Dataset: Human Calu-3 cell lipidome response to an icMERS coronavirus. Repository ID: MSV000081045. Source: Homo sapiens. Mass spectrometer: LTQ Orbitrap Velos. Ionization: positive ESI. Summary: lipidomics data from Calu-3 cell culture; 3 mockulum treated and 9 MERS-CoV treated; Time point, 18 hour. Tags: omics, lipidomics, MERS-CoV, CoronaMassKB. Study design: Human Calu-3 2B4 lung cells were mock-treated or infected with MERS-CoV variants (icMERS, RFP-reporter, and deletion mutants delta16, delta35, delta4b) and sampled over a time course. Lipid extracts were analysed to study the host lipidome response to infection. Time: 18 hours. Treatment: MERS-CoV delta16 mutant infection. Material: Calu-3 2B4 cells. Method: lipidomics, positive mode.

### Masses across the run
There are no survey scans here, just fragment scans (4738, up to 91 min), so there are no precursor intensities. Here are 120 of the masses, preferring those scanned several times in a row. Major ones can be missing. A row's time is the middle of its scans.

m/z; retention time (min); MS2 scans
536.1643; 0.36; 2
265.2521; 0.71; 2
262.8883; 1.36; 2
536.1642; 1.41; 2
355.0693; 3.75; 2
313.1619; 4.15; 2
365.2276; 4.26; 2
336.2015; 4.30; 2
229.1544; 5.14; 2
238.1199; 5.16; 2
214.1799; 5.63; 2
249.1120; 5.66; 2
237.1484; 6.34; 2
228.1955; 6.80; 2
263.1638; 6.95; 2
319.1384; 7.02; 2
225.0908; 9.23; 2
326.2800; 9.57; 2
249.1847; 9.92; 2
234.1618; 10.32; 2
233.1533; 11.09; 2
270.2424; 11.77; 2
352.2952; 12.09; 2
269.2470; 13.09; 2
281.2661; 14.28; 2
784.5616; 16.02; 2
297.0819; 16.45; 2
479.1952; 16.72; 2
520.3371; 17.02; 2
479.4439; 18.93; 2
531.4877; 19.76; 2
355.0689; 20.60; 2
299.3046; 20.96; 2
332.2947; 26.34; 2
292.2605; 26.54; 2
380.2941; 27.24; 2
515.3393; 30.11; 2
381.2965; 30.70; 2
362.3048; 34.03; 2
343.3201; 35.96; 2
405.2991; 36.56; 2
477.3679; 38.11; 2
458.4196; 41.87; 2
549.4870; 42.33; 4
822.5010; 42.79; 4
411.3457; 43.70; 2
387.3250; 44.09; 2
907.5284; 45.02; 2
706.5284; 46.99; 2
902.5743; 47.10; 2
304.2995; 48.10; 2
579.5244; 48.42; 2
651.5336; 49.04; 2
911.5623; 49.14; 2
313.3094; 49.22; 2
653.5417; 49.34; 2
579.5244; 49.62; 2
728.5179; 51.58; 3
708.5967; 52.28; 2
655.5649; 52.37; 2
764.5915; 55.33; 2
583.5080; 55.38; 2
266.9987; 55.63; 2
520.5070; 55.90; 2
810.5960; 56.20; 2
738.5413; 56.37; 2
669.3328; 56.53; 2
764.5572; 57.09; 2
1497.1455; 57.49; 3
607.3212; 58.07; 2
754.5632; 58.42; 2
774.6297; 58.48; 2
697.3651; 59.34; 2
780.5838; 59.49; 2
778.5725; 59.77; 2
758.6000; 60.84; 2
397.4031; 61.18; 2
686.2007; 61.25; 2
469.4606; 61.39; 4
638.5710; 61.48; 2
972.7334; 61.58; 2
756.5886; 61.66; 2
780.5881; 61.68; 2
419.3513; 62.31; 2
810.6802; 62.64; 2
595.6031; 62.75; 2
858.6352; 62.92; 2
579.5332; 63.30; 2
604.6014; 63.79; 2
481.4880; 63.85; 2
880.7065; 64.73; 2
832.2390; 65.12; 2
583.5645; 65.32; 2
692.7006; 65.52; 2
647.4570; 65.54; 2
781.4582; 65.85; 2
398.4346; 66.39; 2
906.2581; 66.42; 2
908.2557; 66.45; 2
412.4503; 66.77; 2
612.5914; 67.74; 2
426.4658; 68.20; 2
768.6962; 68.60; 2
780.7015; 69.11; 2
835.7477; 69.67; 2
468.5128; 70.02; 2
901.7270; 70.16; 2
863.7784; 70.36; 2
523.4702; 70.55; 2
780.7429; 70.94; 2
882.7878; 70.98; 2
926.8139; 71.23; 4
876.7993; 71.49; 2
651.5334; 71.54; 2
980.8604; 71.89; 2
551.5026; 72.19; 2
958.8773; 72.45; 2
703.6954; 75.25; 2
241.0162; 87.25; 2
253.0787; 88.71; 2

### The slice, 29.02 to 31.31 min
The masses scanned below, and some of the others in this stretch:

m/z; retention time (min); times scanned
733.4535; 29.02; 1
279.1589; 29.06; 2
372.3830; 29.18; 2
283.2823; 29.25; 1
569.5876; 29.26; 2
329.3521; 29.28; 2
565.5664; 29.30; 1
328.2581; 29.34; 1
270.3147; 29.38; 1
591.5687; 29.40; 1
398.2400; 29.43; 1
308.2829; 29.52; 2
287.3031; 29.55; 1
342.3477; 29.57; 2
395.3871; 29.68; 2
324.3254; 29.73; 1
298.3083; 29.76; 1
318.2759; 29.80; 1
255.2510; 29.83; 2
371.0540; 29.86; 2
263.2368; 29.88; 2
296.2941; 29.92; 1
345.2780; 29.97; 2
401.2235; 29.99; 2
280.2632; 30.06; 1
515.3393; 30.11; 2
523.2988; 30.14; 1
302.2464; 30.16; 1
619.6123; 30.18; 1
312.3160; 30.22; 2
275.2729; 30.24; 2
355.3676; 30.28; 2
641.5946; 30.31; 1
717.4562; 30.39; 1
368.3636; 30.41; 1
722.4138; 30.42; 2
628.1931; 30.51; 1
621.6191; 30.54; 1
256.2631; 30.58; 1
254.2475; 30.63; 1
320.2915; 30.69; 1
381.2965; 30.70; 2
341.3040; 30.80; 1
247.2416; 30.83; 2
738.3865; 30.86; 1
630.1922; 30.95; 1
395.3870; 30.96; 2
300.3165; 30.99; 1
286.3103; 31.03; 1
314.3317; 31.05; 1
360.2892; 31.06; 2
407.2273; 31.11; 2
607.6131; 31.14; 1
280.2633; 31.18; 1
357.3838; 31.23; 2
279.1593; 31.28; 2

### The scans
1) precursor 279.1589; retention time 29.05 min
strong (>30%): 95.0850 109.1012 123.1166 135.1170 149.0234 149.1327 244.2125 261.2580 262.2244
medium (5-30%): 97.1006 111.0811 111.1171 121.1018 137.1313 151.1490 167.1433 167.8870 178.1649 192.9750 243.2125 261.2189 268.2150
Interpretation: Ion C16H23O4+, likely [M+H]+ of C16H22O4; structure open. Class: Benzene and substituted derivatives.
Peaks:
  95.0850 C7H11+ loss of C9H12O4
  97.1006 C7H13+ loss of C9H10O4
  109.1012 C8H13+ loss of C8H10O4
  111.0811 C7H11O+ loss of C9H12O3
  111.1171 C8H15+ loss of C8H8O4
  121.1018 C9H13+ loss of C7H10O4
  123.1166 C9H15+ loss of C7H8O4
  135.1170 C10H15+ loss of C6H8O4
  149.0234 C8H5O3+ loss of C8H18O
  149.1327 C11H17+ loss of C5H6O4
  151.1490 C11H19+ loss of C5H4O4
  167.1433 C11H19O+ loss of C5H4O3

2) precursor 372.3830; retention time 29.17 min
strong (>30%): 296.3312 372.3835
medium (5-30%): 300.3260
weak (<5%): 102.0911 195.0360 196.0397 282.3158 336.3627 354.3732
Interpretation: Ion C23H50NO2+, likely [M+H]+ of C23H49NO2; structure open.
Peaks:
  102.0911 C5H12NO+
  282.3158 C19H40N+ loss of C4H10O2
  296.3312 C20H42N+ loss of C3H8O2
  300.3260 C19H42NO+ loss of C4H8O
  336.3627 C23H46N+ loss of 2 H2O
  354.3732 C23H48NO+ loss of H2O
  372.3835 precursor

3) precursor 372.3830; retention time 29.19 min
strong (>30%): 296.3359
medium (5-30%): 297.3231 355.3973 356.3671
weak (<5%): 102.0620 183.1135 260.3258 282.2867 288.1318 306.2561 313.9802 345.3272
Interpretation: The ion is C23H50NO2+. A better scan would help confirm this. Much of the strong signal is not assigned to this ion.

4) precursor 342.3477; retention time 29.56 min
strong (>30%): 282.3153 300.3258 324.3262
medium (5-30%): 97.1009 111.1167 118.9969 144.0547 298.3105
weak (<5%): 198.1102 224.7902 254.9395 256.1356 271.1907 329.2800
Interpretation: Small ions: 111.1167 C8H15+, 97.1009 C7H13+.

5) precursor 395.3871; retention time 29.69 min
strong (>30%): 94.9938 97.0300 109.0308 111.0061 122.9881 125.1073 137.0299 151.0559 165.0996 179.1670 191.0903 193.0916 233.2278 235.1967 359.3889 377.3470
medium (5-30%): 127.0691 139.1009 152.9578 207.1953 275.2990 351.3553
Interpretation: The ion is C26H51O2+. A better scan would help confirm this. Much of the strong signal is not assigned to this ion.

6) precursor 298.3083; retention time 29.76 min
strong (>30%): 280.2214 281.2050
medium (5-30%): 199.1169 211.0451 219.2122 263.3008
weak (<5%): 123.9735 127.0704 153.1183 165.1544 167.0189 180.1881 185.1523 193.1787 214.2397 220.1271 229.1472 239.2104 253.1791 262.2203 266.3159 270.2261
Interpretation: Ion formula probably C19H40NO+. A better scan would help confirm this. Much of the strong signal is not assigned to this ion.

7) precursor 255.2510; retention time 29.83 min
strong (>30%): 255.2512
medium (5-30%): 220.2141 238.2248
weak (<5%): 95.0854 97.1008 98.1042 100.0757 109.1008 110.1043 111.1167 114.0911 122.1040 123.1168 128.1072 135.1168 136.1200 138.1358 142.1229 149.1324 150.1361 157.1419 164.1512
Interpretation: The ion is C16H32NO+. The selected precursor is its M+1 isotope peak.

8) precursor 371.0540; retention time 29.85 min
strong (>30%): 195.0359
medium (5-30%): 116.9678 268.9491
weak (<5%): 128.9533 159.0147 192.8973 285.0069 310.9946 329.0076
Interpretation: Reads as metal adduct ion.

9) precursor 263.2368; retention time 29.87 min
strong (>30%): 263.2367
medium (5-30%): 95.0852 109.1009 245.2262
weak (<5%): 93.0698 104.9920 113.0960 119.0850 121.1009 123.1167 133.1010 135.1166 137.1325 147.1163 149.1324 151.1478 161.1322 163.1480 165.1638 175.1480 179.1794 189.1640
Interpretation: Probably FA 18:2, C18H32O2, as [M+H-H2O]+.
Peaks:
  93.0698 C7H9+ loss of C11H22O
  95.0852 C7H11+ loss of C11H20O
  109.1009 C8H13+ loss of C10H18O
  113.0960 C7H13O+ loss of C11H18
  119.0850 C9H11+ loss of C9H20O
  121.1009 C9H13+ loss of C9H18O
  123.1167 C9H15+ loss of C9H16O
  133.1010 C10H13+ loss of C8H18O
  135.1166 C10H15+ loss of C8H16O
  137.1325 C10H17+ loss of C8H14O
  147.1163 C11H15+ loss of C7H16O
  149.1324 C11H17+ loss of C7H14O
  151.1478 C11H19+ loss of C7H12O
  161.1322 C12H17+ loss of C6H14O
  163.1480 C12H19+ loss of C6H12O
  165.1638 C12H21+ loss of C6H10O
  175.1480 C13H19+ loss of C5H12O
  179.1794 C13H23+ loss of C5H8O
  189.1640 C14H21+ loss of C4H10O
  245.2262 C18H29+ loss of H2O
  263.2367 precursor

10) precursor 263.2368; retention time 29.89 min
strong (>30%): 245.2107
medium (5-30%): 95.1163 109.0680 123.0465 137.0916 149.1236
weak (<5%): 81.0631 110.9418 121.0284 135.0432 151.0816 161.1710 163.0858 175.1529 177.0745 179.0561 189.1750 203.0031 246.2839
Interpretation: The ion is C18H31O+. A better scan would help confirm this. Much of the strong signal is not assigned to this ion.

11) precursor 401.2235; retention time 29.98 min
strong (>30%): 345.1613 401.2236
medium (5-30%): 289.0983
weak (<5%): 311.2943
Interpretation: Mass differences fit C4H8 to 345.1613. Tentative formulas, best first: C14H33N4O9+, score 0.16.

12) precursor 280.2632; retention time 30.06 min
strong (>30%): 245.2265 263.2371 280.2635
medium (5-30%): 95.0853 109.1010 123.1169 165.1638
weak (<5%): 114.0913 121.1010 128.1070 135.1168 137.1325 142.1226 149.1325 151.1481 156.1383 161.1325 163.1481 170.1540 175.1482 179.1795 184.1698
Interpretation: The ion is C18H34NO+. Class: Fatty Acyls.
Peaks:
  95.0853 C7H11+ loss of C11H23NO
  109.1010 C8H13+ loss of C10H21NO
  114.0913 C6H12NO+ loss of C12H22
  121.1010 C9H13+ loss of C9H21NO
  123.1169 C9H15+ loss of C9H19NO
  128.1070 C7H14NO+ loss of C11H20
  135.1168 C10H15+ loss of C8H19NO
  137.1325 C10H17+ loss of C8H17NO
  142.1226 C8H16NO+ loss of C10H18
  149.1325 C11H17+ loss of C7H17NO
  151.1481 C11H19+ loss of C7H15NO
  156.1383 C9H18NO+ loss of C9H16
  163.1481 C12H19+ loss of C6H15NO
  165.1638 C12H21+ loss of C6H13NO
  170.1540 C10H20NO+ loss of C8H14
  179.1795 C13H23+ loss of C5H11NO
  184.1698 C11H22NO+ loss of C7H12
  245.2265 C18H29+ loss of H2O + NH3
  263.2371 C18H31O+ loss of NH3
  280.2635 precursor

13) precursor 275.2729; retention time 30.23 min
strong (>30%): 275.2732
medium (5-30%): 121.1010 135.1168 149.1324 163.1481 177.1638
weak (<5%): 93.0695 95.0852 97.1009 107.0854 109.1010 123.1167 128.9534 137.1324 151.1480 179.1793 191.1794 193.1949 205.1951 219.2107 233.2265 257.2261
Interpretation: The ion is C20H35+. Class: Unsaturated hydrocarbons.
Peaks:
  93.0695 C7H9+ loss of C13H26
  95.0852 C7H11+ loss of C13H24
  97.1009 C7H13+ loss of C13H22
  107.0854 C8H11+ loss of C12H24
  109.1010 C8H13+ loss of C12H22
  121.1010 C9H13+ loss of C11H22
  123.1167 C9H15+ loss of C11H20
  135.1168 C10H15+ loss of C10H20
  137.1324 C10H17+ loss of C10H18
  149.1324 C11H17+ loss of C9H18
  151.1480 C11H19+ loss of C9H16
  163.1481 C12H19+ loss of C8H16
  177.1638 C13H21+ loss of C7H14
  179.1793 C13H23+ loss of C7H12
  191.1794 C14H23+ loss of C6H12
  193.1949 C14H25+ loss of C6H10
  205.1951 C15H25+ loss of C5H10
  219.2107 C16H27+ loss of C4H8
  233.2265 C17H29+ loss of C3H6
  275.2732 precursor

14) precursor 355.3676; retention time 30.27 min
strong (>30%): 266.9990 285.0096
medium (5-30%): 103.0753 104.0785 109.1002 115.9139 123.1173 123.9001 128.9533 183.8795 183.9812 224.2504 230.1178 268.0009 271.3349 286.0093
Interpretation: Reads as siloxane background ion.

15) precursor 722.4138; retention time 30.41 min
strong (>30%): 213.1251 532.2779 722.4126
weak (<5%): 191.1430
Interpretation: Tentatively Antioxidant TH-1790, Cc1cc(C(C)(C)C)c(O)c(C)c1Cn1c(=O)n(Cc2c(C)cc(C(C)(C)C)c(O)c2C)c(=O)n(Cc2c(C)cc(C(C)(C)C)c(O)c2C)c1=O (C42H57N3O6, [M+Na]+). Class: Benzene and substituted derivatives.
Peaks:
  191.1430 C13H19O+
  213.1251 C13H18NaO+
  532.2779 C29H39N3NaO5+ loss of C13H18O
  722.4126 precursor
Ranked candidates for C42H57N3O6 [M+Na]+:
  57% Antioxidant TH-1790, Cc1cc(C(C)(C)C)c(O)c(C)c1Cn1c(=O)n(Cc2c(C)cc(C(C)(C)C)c(O)c2C)c(=O)n(Cc2c(C)cc(C(C)(C)C)c(O)c2C)c1=O
  4% CCc1cc(Cn2c(=O)n(Cc3cc(CC)c(O)c(C(C)(C)C)c3)c(=O)n(Cc3cc(CC)c(O)c(C(C)(C)C)c3)c2=O)cc(C(C)(C)C)c1O
  4% CC(C)c1cc(Cn2c(=O)n(Cc3cc(C(C)C)c(O)c(C(C)C)c3)c(=O)n(Cc3cc(C(C)C)c(O)c(C(C)C)c3)c2=O)cc(C(C)C)c1O
  35% something else

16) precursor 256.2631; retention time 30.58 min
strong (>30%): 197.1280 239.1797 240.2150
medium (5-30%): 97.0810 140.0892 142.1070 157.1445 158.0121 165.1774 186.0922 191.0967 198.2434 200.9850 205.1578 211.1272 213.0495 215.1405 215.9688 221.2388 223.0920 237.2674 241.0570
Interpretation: Ion formula probably C16H34NO+. Much of the strong signal is not assigned to this ion.

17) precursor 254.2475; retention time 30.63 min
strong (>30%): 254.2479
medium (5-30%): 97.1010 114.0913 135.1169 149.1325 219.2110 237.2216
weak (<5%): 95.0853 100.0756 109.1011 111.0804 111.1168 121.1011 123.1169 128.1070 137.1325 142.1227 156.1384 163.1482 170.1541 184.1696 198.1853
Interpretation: Ion C16H32NO+, likely [M+H]+ of C16H31NO; structure open. Class: Fatty Acyls.
Peaks:
  95.0853 C7H11+ loss of C9H21NO
  97.1010 C7H13+ loss of C9H19NO
  100.0756 C5H10NO+ loss of C11H22
  109.1011 C8H13+ loss of C8H19NO
  111.0804 C7H11O+ loss of C9H21N
  111.1168 C8H15+ loss of C8H17NO
  114.0913 C6H12NO+ loss of C10H20
  121.1011 C9H13+
  123.1169 C9H15+ loss of C7H17NO
  128.1070 C7H14NO+ loss of C9H18
  135.1169 C10H15+
  137.1325 C10H17+ loss of C6H15NO
  142.1227 C8H16NO+ loss of C8H16
  156.1384 C9H18NO+ loss of C7H14
  170.1541 C10H20NO+ loss of C6H12
  184.1696 C11H22NO+ loss of C5H10
  198.1853 C12H24NO+ loss of C4H8
  219.2110 C16H27+ loss of H2O + NH3
  237.2216 C16H29O+ loss of NH3
  254.2479 precursor

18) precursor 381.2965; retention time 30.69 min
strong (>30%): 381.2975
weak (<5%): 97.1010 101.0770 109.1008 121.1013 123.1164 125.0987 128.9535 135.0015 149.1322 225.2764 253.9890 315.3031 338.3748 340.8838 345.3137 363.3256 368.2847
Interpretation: Ion formula probably C21H42NaO4+. This ion alone may not settle the call.

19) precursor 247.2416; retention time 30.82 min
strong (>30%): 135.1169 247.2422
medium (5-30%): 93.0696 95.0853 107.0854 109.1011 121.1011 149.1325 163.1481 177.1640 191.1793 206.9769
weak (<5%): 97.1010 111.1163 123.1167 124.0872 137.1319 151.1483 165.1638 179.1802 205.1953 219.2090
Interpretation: The ion is C18H31+. May be an in-source fragment.
Peaks:
  93.0696 C7H9+ loss of C11H22
  95.0853 C7H11+ loss of C11H20
  97.1010 C7H13+ loss of C11H18
  107.0854 C8H11+ loss of C10H20
  109.1011 C8H13+ loss of C10H18
  111.1163 C8H15+ loss of C10H16
  121.1011 C9H13+ loss of C9H18
  123.1167 C9H15+ loss of C9H16
  135.1169 C10H15+ loss of C8H16
  137.1319 C10H17+ loss of C8H14
  149.1325 C11H17+ loss of C7H14
  151.1483 C11H19+ loss of C7H12
  163.1481 C12H19+ loss of C6H12
  165.1638 C12H21+ loss of C6H10
  177.1640 C13H21+ loss of C5H10
  179.1802 C13H23+ loss of C5H8
  191.1793 C14H23+ loss of C4H8
  205.1953 C15H25+ loss of C3H6
  247.2422 precursor

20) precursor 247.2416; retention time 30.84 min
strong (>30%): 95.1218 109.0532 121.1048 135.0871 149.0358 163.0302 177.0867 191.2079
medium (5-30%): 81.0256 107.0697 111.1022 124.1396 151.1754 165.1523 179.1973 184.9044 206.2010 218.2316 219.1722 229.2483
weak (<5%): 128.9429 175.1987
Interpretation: The ion is C18H31+. A better scan would help confirm this. Much of the strong signal is not assigned to this ion.

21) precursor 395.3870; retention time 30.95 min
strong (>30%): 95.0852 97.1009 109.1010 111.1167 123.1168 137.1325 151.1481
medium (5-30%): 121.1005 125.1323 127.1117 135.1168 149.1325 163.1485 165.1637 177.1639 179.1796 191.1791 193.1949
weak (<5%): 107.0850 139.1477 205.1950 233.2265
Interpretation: Ion C26H51O2+, likely [M+H]+ of C26H50O2; structure open.
Peaks:
  95.0852 C7H11+
  97.1009 C7H13+
  107.0850 C8H11+
  109.1010 C8H13+
  111.1167 C8H15+
  121.1005 C9H13+
  123.1168 C9H15+
  125.1323 C9H17+
  127.1117 C8H15O+
  135.1168 C10H15+
  137.1325 C10H17+
  139.1477 C10H19+
  149.1325 C11H17+
  151.1481 C11H19+
  163.1485 C12H19+
  165.1637 C12H21+
  177.1639 C13H21+
  179.1796 C13H23+
  191.1791 C14H23+
  193.1949 C14H25+

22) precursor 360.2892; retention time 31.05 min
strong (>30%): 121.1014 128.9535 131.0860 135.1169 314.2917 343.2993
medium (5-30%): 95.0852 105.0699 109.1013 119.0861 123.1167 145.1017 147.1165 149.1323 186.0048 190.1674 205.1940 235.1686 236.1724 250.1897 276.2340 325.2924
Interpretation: The ion is C23H38NO2+. A better scan would help confirm this.

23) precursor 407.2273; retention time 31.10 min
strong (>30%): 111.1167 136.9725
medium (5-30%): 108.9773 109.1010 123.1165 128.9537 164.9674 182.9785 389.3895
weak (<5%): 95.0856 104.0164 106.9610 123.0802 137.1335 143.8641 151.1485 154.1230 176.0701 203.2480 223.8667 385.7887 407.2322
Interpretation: Ion C20H39O4S2+, likely [M+H]+ of C20H38O4S2; structure open.
Peaks:
  106.9610 C2H3OS2+
  108.9773 C2H5OS2+
  109.1010 C8H13+
  111.1167 C8H15+
  123.1165 C9H15+
  136.9725 C3H5O2S2+
  164.9674 C4H5O3S2+
  182.9785 C4H7O4S2+
  407.2322 precursor
Ranked candidates for C20H38O4S2 [M+H]+:
  26% CCCCC(CC)COC(=O)CSSCC(=O)OCC(CC)CCCC
  12% CC(C)CCCCCOC(=O)CSSCC(=O)OCCCCCC(C)C
  6% octyl 2-[(2-octoxy-2-oxoethyl)disulfanyl]acetate, CCCCCCCCOC(=O)CSSCC(=O)OCCCCCCCC
  56% something else

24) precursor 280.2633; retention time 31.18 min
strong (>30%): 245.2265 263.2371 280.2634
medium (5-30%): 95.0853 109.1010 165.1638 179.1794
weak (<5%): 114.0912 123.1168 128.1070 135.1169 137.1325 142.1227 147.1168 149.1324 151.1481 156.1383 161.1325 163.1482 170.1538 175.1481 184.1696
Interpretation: The ion is C18H34NO+.
Peaks:
  95.0853 C7H11+ loss of C11H23NO
  109.1010 C8H13+ loss of C10H21NO
  114.0912 C6H12NO+ loss of C12H22
  123.1168 C9H15+ loss of C9H19NO
  128.1070 C7H14NO+ loss of C11H20
  135.1169 C10H15+ loss of C8H19NO
  137.1325 C10H17+ loss of C8H17NO
  142.1227 C8H16NO+ loss of C10H18
  147.1168 C11H15+
  149.1324 C11H17+ loss of C7H17NO
  151.1481 C11H19+ loss of C7H15NO
  156.1383 C9H18NO+ loss of C9H16
  163.1482 C12H19+ loss of C6H15NO
  165.1638 C12H21+ loss of C6H13NO
  170.1538 C10H20NO+ loss of C8H14
  179.1794 C13H23+ loss of C5H11NO
  184.1696 C11H22NO+ loss of C7H12
  245.2265 C18H29+ loss of H2O + NH3
  263.2371 C18H31O+ loss of NH3
  280.2634 precursor

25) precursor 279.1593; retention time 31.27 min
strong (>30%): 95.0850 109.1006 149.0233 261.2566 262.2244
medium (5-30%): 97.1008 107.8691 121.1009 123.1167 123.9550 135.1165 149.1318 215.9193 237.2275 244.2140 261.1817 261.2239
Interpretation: Ion C16H23O4+, likely [M+H]+ of C16H22O4; structure open. Class: Benzene and substituted derivatives.
Peaks:
  95.0850 C7H11+ loss of C9H12O4
  97.1008 C7H13+ loss of C9H10O4
  109.1006 C8H13+ loss of C8H10O4
  121.1009 C9H13+ loss of C7H10O4
  123.1167 C9H15+ loss of C7H8O4
  135.1165 C10H15+ loss of C6H8O4
  149.0233 C8H5O3+ loss of C8H18O
  149.1318 C11H17+ loss of C5H6O4

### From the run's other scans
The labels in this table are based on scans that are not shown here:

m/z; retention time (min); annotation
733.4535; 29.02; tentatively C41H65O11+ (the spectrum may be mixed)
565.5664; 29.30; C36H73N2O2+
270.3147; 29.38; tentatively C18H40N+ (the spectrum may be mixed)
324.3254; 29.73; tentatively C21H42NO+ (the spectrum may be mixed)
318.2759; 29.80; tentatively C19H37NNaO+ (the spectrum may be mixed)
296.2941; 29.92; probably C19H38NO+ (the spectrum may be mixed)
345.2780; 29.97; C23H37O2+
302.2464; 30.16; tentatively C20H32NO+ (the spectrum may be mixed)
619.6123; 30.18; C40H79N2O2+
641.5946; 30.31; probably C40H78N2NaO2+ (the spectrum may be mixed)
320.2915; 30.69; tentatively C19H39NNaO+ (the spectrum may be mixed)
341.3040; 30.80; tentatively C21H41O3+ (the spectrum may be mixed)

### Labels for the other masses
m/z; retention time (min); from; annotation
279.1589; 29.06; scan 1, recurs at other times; probably C16H22O4 [M+H]+ (perhaps background, or a peak's tail)
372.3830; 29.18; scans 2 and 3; probably C23H49NO2 [M+H]+
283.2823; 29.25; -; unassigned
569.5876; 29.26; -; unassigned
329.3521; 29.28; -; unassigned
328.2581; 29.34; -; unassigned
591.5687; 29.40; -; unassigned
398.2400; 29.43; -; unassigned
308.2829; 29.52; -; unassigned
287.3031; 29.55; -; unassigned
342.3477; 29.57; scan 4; unassigned
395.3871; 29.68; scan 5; probably C26H51O2+ (the spectrum may be mixed)
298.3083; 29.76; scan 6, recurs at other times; tentatively C19H40NO+ (the spectrum may be mixed) (perhaps background, or a peak's tail)
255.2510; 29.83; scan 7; perhaps an isotope peak of C16H32NO+
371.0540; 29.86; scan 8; probably a metal adduct ion
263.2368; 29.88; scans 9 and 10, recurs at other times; likely FA 18:2, C18H32O2 [M+H-H2O]+ (perhaps background, or a peak's tail)
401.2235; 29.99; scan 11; unassigned
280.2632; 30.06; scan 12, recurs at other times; C18H34NO+ (perhaps background, or a peak's tail)
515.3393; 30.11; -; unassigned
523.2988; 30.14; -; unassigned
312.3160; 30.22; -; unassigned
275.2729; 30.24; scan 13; C20H35+
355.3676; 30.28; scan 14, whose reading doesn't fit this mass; unassigned
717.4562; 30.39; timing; probably [M+NH4]+ of the molecule that gives 722.4138 (tentatively Antioxidant TH-1790), usually a lab contaminant
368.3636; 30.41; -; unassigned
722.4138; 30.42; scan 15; tentatively Antioxidant TH-1790, C42H57N3O6 [M+Na]+, usually a lab contaminant
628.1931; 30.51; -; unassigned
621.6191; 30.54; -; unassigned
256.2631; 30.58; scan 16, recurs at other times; tentatively C16H34NO+ (the spectrum may be mixed) (perhaps background, or a peak's tail)
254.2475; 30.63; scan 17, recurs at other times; probably C16H31NO [M+H]+ (perhaps background, or a peak's tail)
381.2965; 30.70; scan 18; tentatively C21H42NaO4+
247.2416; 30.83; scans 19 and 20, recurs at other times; C18H31+ (perhaps background, or a peak's tail)
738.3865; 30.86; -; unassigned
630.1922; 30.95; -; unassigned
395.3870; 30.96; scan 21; probably C26H50O2 [M+H]+
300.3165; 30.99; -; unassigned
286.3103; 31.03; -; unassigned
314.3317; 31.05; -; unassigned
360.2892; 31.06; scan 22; probably C23H38NO2+
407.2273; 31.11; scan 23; probably C20H38O4S2 [M+H]+
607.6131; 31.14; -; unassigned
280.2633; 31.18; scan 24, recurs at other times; C18H34NO+ (perhaps background, or a peak's tail)
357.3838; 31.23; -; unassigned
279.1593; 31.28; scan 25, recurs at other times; probably C16H22O4 [M+H]+ (perhaps background, or a peak's tail)

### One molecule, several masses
- At 30.42 min, 2 masses probably come from one molecule, tentatively Antioxidant TH-1790 (C42H57N3O6), usually a lab contaminant: 722.4138 [M+Na]+ and 717.4562 [M+NH4]+.